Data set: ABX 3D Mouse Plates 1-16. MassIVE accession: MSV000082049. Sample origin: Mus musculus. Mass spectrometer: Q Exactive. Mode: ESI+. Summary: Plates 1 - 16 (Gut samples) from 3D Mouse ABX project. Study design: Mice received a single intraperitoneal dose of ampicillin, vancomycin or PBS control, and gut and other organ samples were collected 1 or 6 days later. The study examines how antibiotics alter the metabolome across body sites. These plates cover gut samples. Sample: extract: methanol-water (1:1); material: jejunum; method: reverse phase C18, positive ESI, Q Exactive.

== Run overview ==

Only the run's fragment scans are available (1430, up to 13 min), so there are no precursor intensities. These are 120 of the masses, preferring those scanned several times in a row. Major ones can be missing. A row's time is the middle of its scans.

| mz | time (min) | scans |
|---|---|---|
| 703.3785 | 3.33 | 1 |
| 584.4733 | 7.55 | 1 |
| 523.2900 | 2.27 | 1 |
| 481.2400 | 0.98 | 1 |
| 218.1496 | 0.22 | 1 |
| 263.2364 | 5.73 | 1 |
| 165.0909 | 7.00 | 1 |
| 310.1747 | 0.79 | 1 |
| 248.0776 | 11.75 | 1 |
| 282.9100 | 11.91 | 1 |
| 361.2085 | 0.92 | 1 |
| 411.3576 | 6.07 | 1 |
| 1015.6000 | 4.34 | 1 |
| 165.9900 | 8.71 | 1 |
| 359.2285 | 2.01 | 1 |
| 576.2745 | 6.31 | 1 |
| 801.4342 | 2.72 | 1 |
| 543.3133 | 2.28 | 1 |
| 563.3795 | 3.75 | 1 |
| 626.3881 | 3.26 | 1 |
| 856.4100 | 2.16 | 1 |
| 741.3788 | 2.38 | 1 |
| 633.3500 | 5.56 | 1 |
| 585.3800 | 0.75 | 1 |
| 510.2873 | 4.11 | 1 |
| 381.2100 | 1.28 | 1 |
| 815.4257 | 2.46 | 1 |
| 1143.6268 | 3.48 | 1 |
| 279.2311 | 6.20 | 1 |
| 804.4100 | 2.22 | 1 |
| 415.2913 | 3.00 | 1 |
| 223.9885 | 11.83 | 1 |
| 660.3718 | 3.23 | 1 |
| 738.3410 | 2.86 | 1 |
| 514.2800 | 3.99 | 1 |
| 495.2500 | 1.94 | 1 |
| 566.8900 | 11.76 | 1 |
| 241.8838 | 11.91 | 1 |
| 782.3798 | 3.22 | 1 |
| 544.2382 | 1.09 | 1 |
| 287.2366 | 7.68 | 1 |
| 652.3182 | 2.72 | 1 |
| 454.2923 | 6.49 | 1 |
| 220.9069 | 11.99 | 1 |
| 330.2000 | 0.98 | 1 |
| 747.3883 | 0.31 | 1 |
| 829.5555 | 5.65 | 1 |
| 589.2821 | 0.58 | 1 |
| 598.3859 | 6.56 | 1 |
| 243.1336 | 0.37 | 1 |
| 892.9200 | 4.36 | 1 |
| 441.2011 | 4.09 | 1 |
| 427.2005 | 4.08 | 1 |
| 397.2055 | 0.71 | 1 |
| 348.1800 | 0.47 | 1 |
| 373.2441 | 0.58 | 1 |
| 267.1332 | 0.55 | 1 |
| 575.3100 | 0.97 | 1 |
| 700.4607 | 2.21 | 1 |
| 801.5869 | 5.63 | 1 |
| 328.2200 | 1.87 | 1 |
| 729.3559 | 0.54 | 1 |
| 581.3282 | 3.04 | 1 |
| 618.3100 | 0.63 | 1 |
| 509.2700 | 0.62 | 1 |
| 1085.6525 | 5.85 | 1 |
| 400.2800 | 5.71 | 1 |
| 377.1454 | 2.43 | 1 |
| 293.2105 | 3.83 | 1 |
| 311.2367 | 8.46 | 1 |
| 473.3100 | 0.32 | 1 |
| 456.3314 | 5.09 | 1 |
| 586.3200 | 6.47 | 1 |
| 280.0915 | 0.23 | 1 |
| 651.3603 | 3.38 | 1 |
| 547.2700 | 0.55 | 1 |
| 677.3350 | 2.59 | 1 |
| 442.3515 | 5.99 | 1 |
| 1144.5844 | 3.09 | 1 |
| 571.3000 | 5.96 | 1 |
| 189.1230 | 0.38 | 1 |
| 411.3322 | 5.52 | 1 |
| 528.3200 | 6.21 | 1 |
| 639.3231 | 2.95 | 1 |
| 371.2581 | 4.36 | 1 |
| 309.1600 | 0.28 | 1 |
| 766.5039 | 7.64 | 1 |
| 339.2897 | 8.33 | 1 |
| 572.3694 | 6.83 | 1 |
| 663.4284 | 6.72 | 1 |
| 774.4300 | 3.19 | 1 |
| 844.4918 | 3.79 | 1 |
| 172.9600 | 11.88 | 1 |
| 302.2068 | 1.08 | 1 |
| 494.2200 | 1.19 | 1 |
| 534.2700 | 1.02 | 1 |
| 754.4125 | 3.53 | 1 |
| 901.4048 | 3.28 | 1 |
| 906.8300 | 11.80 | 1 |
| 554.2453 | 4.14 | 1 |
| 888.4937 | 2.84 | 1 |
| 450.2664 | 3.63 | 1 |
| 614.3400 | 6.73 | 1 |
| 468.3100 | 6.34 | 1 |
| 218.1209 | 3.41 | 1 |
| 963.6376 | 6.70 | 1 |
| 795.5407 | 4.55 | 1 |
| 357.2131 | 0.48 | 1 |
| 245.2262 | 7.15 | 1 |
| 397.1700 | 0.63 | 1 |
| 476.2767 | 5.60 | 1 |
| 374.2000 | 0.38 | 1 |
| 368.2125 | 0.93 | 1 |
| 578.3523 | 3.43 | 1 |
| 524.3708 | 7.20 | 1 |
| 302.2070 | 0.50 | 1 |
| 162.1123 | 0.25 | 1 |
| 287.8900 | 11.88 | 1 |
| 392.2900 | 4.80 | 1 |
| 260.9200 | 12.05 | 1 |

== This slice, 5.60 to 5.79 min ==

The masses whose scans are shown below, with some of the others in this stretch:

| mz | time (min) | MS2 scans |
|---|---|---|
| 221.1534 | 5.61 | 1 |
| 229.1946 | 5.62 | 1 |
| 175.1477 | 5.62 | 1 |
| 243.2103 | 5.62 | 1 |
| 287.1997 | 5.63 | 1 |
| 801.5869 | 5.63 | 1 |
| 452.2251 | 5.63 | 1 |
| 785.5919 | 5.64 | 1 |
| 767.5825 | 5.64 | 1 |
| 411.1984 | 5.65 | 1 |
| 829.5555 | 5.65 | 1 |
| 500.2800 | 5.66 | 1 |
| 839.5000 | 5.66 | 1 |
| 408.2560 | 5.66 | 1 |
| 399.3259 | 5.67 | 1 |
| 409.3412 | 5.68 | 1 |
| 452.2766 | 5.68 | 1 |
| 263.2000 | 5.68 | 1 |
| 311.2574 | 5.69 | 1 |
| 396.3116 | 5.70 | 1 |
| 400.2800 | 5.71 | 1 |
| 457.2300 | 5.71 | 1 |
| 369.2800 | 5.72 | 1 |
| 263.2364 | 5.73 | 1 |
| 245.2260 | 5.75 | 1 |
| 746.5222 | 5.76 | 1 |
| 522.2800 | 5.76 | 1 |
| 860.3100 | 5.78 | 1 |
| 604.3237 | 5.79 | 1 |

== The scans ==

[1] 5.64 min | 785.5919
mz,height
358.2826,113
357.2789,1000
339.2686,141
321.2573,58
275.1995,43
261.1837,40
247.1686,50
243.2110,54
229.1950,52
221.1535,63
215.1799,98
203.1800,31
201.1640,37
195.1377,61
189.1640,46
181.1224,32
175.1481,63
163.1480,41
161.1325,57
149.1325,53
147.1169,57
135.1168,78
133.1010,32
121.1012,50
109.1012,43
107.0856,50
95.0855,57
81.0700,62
Composition C48H81O8+; not identified further. Likely class: Steroids and steroid derivatives.
Fragment ions:
- 81.0700 C6H9+
- 95.0855 C7H11+
- 107.0856 C8H11+
- 109.1012 C8H13+
- 121.1012 C9H13+
- 135.1168 C10H15+
- 147.1169 C11H15+
- 149.1325 C11H17+
- 161.1325 C12H17+
- 163.1480 C12H19+
- 175.1481 C13H19+
- 189.1640 C14H21+
- 195.1377 C12H19O2+
- 215.1799 C16H23+
- 221.1535 C14H21O2+
- 229.1950 C17H25+
- 243.2110 C18H27+
- 247.1686 C16H23O2+
- 275.1995 C18H27O2+
- 321.2573 C24H33+
- 339.2686 C24H35O+
- 357.2789 C24H37O2+

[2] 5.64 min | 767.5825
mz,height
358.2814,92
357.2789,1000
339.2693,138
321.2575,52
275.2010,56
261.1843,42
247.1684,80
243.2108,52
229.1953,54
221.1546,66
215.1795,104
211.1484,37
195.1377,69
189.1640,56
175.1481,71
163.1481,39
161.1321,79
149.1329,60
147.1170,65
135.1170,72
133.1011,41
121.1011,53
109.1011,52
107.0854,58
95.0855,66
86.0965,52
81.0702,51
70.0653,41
Tentatively CC(CCC(=O)OC1CCC2(C)C(CCC3C2CC(O)C2(C)C(C(C)CCC(=O)O)CCC32)C1)C1CCC2C3CCC4CC(O)CCC4(C)C3CC(O)C12C or a related isomer (C48H78O7, [M+H]+).
Fragment ions:
- 81.0702 C6H9+
- 95.0855 C7H11+
- 107.0854 C8H11+
- 109.1011 C8H13+
- 121.1011 C9H13+
- 133.1011 C10H13+
- 135.1170 C10H15+
- 147.1170 C11H15+
- 149.1329 C11H17+
- 161.1321 C12H17+
- 175.1481 C13H19+
- 189.1640 C14H21+
- 195.1377 C12H19O2+
- 215.1795 C16H23+
- 221.1546 C14H21O2+
- 229.1953 C17H25+
- 243.2108 C18H27+
- 247.1684 C16H23O2+
- 261.1843 C17H25O2+
- 275.2010 C18H27O2+
- 321.2575 C24H33+
- 339.2693 C24H35O+
- 357.2789 C24H37O2+

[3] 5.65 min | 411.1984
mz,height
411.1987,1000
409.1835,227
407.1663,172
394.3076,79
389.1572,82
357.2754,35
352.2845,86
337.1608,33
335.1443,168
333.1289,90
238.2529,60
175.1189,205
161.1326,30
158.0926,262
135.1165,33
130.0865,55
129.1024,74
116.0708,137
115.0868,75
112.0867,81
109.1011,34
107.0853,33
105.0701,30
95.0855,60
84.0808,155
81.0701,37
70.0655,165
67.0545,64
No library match. No confident formula. Low-mass fragments fit 161.1326 C12H17+, 158.0926 C6H12N3O2+, 135.1165 C10H15+, 130.0865 C6H12NO2+, 116.0708 C5H10NO2+, 115.0868 C5H11N2O+, 112.0867 C5H10N3+, 109.1011 C8H13+, 107.0853 C8H11+, 105.0701 C8H9+, 95.0855 C7H11+, 84.0808 C5H10N+, 81.0701 C6H9+, 70.0655 C4H8N+, 67.0545 C5H7+.

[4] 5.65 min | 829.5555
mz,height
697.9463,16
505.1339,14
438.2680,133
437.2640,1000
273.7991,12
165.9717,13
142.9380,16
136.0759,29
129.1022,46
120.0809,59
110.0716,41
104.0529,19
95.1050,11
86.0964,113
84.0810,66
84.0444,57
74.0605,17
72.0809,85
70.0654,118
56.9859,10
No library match. No confident formula. Low-mass fragments fit 120.0809 C8H10N+, 86.0964 C5H12N+, 84.0810 C5H10N+, 84.0444 C4H6NO+, 72.0809 C4H10N+, 70.0654 C4H8N+.

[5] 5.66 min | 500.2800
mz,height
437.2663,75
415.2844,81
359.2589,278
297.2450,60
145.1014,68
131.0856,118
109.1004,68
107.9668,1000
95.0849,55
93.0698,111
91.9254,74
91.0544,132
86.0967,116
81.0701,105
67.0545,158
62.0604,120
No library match. No confident formula. Low-mass fragments fit 145.1014 C11H13+, 131.0856 C10H11+, 95.0849 C7H11+, 93.0698 C7H9+, 91.0544 C7H7+, 86.0967 C5H12N+, 81.0701 C6H9+, 67.0545 C5H7+, 62.0604 C2H8NO+.

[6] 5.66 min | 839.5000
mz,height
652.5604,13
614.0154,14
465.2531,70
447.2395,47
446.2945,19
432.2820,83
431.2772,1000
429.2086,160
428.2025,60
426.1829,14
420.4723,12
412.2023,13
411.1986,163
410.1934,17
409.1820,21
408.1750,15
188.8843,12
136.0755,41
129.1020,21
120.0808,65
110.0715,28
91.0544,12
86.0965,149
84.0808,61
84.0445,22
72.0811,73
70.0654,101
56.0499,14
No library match. No confident formula. Low-mass fragments fit 120.0808 C8H10N+, 86.0965 C5H12N+, 84.0808 C5H10N+, 72.0811 C4H10N+, 70.0654 C4H8N+.

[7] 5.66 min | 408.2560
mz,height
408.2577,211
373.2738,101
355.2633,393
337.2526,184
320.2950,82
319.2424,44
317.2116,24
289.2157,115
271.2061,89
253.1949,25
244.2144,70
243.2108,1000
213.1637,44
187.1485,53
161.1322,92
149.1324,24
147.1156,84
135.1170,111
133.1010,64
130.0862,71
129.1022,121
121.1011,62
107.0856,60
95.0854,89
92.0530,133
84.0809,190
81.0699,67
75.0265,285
Best ion formula, uncertain: C23H38NO3S+.
Fragment ions:
- 75.0265 C3H7S+
- 81.0699 C6H9+
- 84.0809 C5H10N+
- 92.0530 C3H10NS+
- 95.0854 C7H11+
- 107.0856 C8H11+
- 121.1011 C9H13+
- 130.0862 C6H12NO2+
- 133.1010 C10H13+
- 135.1170 C10H15+
- 161.1322 C12H17+
- 187.1485 C14H19+
- 213.1637 C16H21+
- 243.2108 C18H27+
- 271.2061 C19H27O+
- 289.2157 C19H29O2+
- 320.2950 C21H38NO+ (loss of C2O2S)
- 408.2577 precursor
Chance of each structure for C23H37NO3S [M+H]+:
- CSCCNC(=O)C1CC23CCC4C(C)(C(=O)O)CCCC4(C)C2CCC1C3 (in silico) 0.11
- none of these 0.89

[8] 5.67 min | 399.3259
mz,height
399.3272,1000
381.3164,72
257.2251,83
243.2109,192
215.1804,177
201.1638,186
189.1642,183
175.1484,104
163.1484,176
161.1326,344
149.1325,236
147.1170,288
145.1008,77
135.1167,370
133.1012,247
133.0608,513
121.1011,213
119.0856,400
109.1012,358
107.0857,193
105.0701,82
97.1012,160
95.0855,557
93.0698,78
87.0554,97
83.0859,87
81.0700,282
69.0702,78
Composition C27H43O2+; not identified further. Likely class: Steroids and steroid derivatives.
Fragment ions:
- 69.0702 C5H9+
- 81.0700 C6H9+
- 83.0859 C6H11+
- 93.0698 C7H9+
- 95.0855 C7H11+
- 97.1012 C7H13+
- 105.0701 C8H9+
- 107.0857 C8H11+
- 109.1012 C8H13+
- 119.0856 C9H11+
- 121.1011 C9H13+
- 133.1012 C10H13+
- 135.1167 C10H15+
- 145.1008 C11H13+
- 147.1170 C11H15+
- 149.1325 C11H17+
- 161.1326 C12H17+
- 163.1484 C12H19+
- 175.1484 C13H19+
- 189.1642 C14H21+
- 201.1638 C15H21+
- 215.1804 C16H23+
- 243.2109 C18H27+
- 381.3164 C27H41O+ (loss of H2O)
- 399.3272 precursor

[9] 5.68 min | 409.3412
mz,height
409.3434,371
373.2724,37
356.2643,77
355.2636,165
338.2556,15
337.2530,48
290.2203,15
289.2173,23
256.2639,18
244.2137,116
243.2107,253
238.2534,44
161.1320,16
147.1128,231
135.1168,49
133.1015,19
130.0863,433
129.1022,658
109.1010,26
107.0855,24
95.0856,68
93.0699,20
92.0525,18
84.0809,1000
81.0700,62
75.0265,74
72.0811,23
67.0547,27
Ion C24H45N2O3+, likely [M+H]+ of C24H44N2O3; structure open. Likely class: Carboxylic acids and derivatives.
Fragment ions:
- 81.0700 C6H9+
- 84.0809 C5H10N+
- 95.0856 C7H11+
- 130.0863 C6H12NO2+
- 135.1168 C10H15+
- 147.1128 C6H15N2O2+
- 238.2534 C16H32N+
- 409.3434 precursor

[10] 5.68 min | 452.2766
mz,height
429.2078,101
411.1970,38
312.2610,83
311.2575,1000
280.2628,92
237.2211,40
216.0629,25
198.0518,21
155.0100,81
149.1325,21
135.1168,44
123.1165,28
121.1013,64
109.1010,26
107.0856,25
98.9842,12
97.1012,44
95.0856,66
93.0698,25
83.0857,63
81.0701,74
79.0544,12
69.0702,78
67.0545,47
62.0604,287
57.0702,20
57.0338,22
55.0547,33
Lipid: LPE 16:1 (C21H42NO7P, [M+H]+).
Fragment ions:
- 62.0604 C2H8NO+
- 67.0545 C5H7+
- 69.0702 C5H9+
- 81.0701 C6H9+
- 83.0857 C6H11+
- 95.0856 C7H11+
- 97.1012 C7H13+
- 121.1013 C9H13+
- 135.1168 C10H15+
- 155.0100 C3H8O5P+
- 237.2211 C16H29O+
- 280.2628 C18H34NO+
- 311.2575 C19H35O3+

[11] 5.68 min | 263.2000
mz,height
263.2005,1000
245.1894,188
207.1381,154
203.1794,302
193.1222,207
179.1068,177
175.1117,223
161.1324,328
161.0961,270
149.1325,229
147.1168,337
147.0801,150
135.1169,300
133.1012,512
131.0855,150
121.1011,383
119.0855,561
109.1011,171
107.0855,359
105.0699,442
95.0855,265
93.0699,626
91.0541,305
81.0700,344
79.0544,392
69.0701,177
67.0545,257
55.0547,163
A weak lead: FA 17:3;O, C17H28O3, [M+H-H2O]+.
Fragment ions:
- 55.0547 C4H7+
- 67.0545 C5H7+
- 69.0701 C5H9+
- 79.0544 C6H7+
- 81.0700 C6H9+
- 91.0541 C7H7+
- 93.0699 C7H9+
- 95.0855 C7H11+
- 105.0699 C8H9+
- 107.0855 C8H11+
- 109.1011 C8H13+
- 119.0855 C9H11+
- 121.1011 C9H13+
- 131.0855 C10H11+
- 133.1012 C10H13+
- 135.1169 C10H15+
- 147.0801 C10H11O+
- 147.1168 C11H15+
- 149.1325 C11H17+
- 161.0961 C11H13O+
- 161.1324 C12H17+
- 175.1117 C12H15O+ (loss of C5H12O)
- 179.1068 C11H15O2+ (loss of C6H12)
- 193.1222 C12H17O2+ (loss of C5H10)
- 203.1794 C15H23+ (loss of C2H4O2)
- 207.1381 C13H19O2+ (loss of C4H8)
- 245.1894 C17H25O+ (loss of H2O)
- 263.2005 precursor

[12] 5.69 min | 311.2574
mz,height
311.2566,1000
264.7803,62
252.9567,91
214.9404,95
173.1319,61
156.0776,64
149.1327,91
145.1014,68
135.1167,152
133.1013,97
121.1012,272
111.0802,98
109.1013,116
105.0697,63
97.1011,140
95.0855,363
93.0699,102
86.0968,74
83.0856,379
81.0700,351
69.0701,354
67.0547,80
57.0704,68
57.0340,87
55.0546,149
Level 4: C19H35O3+.
Fragment ions:
- 55.0546 C4H7+
- 57.0340 C3H5O+
- 57.0704 C4H9+
- 67.0547 C5H7+
- 69.0701 C5H9+
- 81.0700 C6H9+
- 83.0856 C6H11+
- 93.0699 C7H9+
- 95.0855 C7H11+
- 97.1011 C7H13+
- 105.0697 C8H9+
- 109.1013 C8H13+
- 111.0802 C7H11O+
- 121.1012 C9H13+
- 133.1013 C10H13+
- 135.1167 C10H15+
- 145.1014 C11H13+
- 149.1327 C11H17+
- 311.2566 precursor

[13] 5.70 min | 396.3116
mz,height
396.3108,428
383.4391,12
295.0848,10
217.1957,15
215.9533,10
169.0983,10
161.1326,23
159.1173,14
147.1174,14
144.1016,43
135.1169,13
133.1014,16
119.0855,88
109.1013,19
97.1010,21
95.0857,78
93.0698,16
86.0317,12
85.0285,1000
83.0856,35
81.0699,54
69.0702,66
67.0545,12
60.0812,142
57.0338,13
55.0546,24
Composition C23H42NO4+; not identified further. Likely class: Fatty Acyls.
Fragment ions:
- 60.0812 C3H10N+
- 69.0702 C5H9+
- 81.0699 C6H9+
- 85.0285 C4H5O2+
- 95.0857 C7H11+
- 119.0855 C9H11+
- 144.1016 C7H14NO2+
- 396.3108 precursor

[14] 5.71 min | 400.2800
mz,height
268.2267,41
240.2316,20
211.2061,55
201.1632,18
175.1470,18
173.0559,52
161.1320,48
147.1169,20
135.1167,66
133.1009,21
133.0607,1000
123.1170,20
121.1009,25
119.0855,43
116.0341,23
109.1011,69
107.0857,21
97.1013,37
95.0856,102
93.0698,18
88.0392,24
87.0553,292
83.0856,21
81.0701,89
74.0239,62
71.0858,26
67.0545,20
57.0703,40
Tentatively CCCCCCCCCCCCCC(=O)NCC(=O)NC(CC(N)=O)C(=O)O or a related isomer (C20H37N3O5, [M+H]+). Likely class: Carboxylic acids and derivatives.
Fragment ions:
- 74.0239 C2H4NO2+
- 81.0701 C6H9+
- 87.0553 C3H7N2O+
- 95.0856 C7H11+
- 109.1011 C8H13+
- 119.0855 C9H11+
- 133.0607 C4H9N2O3+
- 135.1167 C10H15+
- 161.1320 C12H17+
- 173.0559 C6H9N2O4+
- 211.2061 C14H27O+
- 268.2267 C16H30NO2+

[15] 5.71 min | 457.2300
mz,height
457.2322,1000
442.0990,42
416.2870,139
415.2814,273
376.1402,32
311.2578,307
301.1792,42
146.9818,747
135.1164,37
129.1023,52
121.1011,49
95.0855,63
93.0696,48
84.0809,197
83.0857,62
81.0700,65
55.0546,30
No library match. No confident formula. Low-mass fragments fit 121.1011 C9H13+, 95.0855 C7H11+, 93.0696 C7H9+, 84.0809 C5H10N+, 83.0857 C6H11+, 81.0700 C6H9+.

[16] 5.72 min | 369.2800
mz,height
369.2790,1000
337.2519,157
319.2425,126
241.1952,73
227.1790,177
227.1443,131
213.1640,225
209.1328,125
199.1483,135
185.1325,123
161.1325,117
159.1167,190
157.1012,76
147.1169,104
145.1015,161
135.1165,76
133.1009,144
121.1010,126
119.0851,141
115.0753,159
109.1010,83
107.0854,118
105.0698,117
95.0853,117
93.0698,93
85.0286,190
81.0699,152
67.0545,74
Composition C25H37O2+; not identified further.
Fragment ions:
- 67.0545 C5H7+
- 81.0699 C6H9+
- 85.0286 C4H5O2+
- 93.0698 C7H9+
- 95.0853 C7H11+
- 105.0698 C8H9+
- 107.0854 C8H11+
- 109.1010 C8H13+
- 115.0753 C6H11O2+
- 119.0851 C9H11+
- 121.1010 C9H13+
- 133.1009 C10H13+
- 135.1165 C10H15+
- 145.1015 C11H13+
- 147.1169 C11H15+
- 157.1012 C12H13+
- 159.1167 C12H15+
- 161.1325 C12H17+
- 185.1325 C14H17+
- 199.1483 C15H19+
- 209.1328 C16H17+
- 213.1640 C16H21+
- 227.1790 C17H23+
- 241.1952 C18H25+
- 319.2425 C24H31+
- 337.2519 C24H33O+ (loss of CH4O)
- 369.2790 precursor

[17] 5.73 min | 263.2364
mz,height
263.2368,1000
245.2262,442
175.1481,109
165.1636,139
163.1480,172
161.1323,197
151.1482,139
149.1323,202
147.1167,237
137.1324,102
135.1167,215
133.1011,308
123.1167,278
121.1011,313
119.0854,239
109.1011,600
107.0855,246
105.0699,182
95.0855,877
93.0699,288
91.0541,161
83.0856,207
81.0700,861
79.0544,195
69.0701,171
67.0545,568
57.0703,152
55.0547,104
Composition C18H31O+; not identified further. Likely class: Fatty Acyls.
Fragment ions:
- 55.0547 C4H7+
- 57.0703 C4H9+
- 67.0545 C5H7+
- 69.0701 C5H9+
- 79.0544 C6H7+
- 81.0700 C6H9+
- 83.0856 C6H11+
- 91.0541 C7H7+
- 93.0699 C7H9+
- 95.0855 C7H11+
- 105.0699 C8H9+
- 107.0855 C8H11+
- 109.1011 C8H13+
- 119.0854 C9H11+
- 121.1011 C9H13+
- 123.1167 C9H15+
- 133.1011 C10H13+
- 135.1167 C10H15+
- 137.1324 C10H17+
- 147.1167 C11H15+
- 149.1323 C11H17+
- 151.1482 C11H19+
- 161.1323 C12H17+
- 163.1480 C12H19+
- 165.1636 C12H21+ (loss of C6H10O)
- 175.1481 C13H19+ (loss of C5H12O)
- 245.2262 C18H29+ (loss of H2O)
- 263.2368 precursor

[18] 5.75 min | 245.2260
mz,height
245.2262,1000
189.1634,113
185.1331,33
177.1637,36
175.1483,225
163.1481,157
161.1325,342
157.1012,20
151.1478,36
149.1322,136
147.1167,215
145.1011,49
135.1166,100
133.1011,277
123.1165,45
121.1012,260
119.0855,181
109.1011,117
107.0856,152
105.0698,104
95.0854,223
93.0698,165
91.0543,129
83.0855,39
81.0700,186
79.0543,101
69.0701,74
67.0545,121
Composition C18H29+; not identified further.
Fragment ions:
- 67.0545 C5H7+
- 69.0701 C5H9+
- 79.0543 C6H7+
- 81.0700 C6H9+
- 83.0855 C6H11+
- 91.0543 C7H7+
- 93.0698 C7H9+
- 95.0854 C7H11+
- 105.0698 C8H9+
- 107.0856 C8H11+
- 109.1011 C8H13+
- 119.0855 C9H11+
- 121.1012 C9H13+
- 123.1165 C9H15+
- 133.1011 C10H13+
- 135.1166 C10H15+
- 145.1011 C11H13+
- 147.1167 C11H15+ (loss of C7H14)
- 149.1322 C11H17+ (loss of C7H12)
- 151.1478 C11H19+ (loss of C7H10)
- 161.1325 C12H17+ (loss of C6H12)
- 163.1481 C12H19+ (loss of C6H10)
- 175.1483 C13H19+ (loss of C5H10)
- 177.1637 C13H21+ (loss of C5H8)
- 189.1634 C14H21+ (loss of C4H8)
- 245.2262 precursor

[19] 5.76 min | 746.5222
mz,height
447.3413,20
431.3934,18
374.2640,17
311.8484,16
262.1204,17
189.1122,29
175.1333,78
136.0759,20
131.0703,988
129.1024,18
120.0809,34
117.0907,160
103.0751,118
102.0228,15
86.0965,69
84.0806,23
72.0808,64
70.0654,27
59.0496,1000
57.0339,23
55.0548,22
Best ion formula, uncertain: C36H76NO14+.
Fragment ions:
- 59.0496 C3H7O+
- 103.0751 C5H11O2+
- 117.0907 C6H13O2+
- 131.0703 C6H11O3+
- 175.1333 C9H19O3+

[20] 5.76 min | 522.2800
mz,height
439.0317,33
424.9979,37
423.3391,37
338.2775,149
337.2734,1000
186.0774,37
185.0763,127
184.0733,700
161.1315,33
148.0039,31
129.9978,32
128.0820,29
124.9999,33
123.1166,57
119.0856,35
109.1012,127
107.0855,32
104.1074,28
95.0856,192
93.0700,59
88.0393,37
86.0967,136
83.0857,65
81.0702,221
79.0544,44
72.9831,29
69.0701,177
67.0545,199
A weak lead: LPS 18:2, C24H44NO9P, [M+H]+.
Fragment ions:
- 67.0545 C5H7+
- 69.0701 C5H9+
- 79.0544 C6H7+
- 81.0702 C6H9+
- 83.0857 C6H11+
- 86.0967 C5H12N+
- 93.0700 C7H9+
- 95.0856 C7H11+
- 109.1012 C8H13+
- 123.1166 C9H15+
- 184.0733 C5H15NO4P+
- 337.2734 C21H37O3+

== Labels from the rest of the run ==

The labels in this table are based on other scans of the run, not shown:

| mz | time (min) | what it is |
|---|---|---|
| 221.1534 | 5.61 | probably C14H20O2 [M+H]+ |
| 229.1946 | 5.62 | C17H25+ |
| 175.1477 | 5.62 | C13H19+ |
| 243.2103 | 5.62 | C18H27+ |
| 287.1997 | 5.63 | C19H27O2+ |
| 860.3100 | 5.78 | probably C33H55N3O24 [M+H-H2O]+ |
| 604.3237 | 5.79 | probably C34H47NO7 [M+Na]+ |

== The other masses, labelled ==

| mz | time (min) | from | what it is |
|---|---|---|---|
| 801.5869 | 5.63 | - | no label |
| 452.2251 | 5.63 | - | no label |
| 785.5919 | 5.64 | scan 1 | C48H81O8+ |
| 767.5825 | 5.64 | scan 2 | tentatively CC(CCC(=O)OC1CCC2(C)C(CCC3C2CC(O)C2(C)C(C(C)CCC(=O)O)CCC32)C1)C1CCC2C3CCC4CC(O)CCC4(C)C3CC(O)C12C or an isomer, C48H78O7 [M+H]+ |
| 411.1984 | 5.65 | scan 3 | no label |
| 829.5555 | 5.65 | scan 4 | no label |
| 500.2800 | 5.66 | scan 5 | no label |
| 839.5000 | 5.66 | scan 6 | no label |
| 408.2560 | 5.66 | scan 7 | tentatively C23H38NO3S+ |
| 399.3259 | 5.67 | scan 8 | C27H43O2+ |
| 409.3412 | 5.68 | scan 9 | probably C24H44N2O3 [M+H]+ |
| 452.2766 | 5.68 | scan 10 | LPE 16:1, C21H42NO7P [M+H]+ |
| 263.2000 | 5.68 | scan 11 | tentatively FA 17:3;O, C17H28O3 [M+H-H2O]+ |
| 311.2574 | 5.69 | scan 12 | C19H35O3+ |
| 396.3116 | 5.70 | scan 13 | C23H42NO4+ |
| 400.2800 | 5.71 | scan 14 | tentatively CCCCCCCCCCCCCC(=O)NCC(=O)NC(CC(N)=O)C(=O)O or an isomer, C20H37N3O5 [M+H]+ |
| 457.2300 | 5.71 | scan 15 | no label |
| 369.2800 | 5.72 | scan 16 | C25H37O2+ |
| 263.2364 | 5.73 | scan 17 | C18H31O+ |
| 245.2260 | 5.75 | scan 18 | C18H29+ |
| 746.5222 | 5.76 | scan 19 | tentatively C36H76NO14+ |
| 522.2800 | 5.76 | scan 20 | tentatively LPS 18:2, C24H44NO9P [M+H]+ |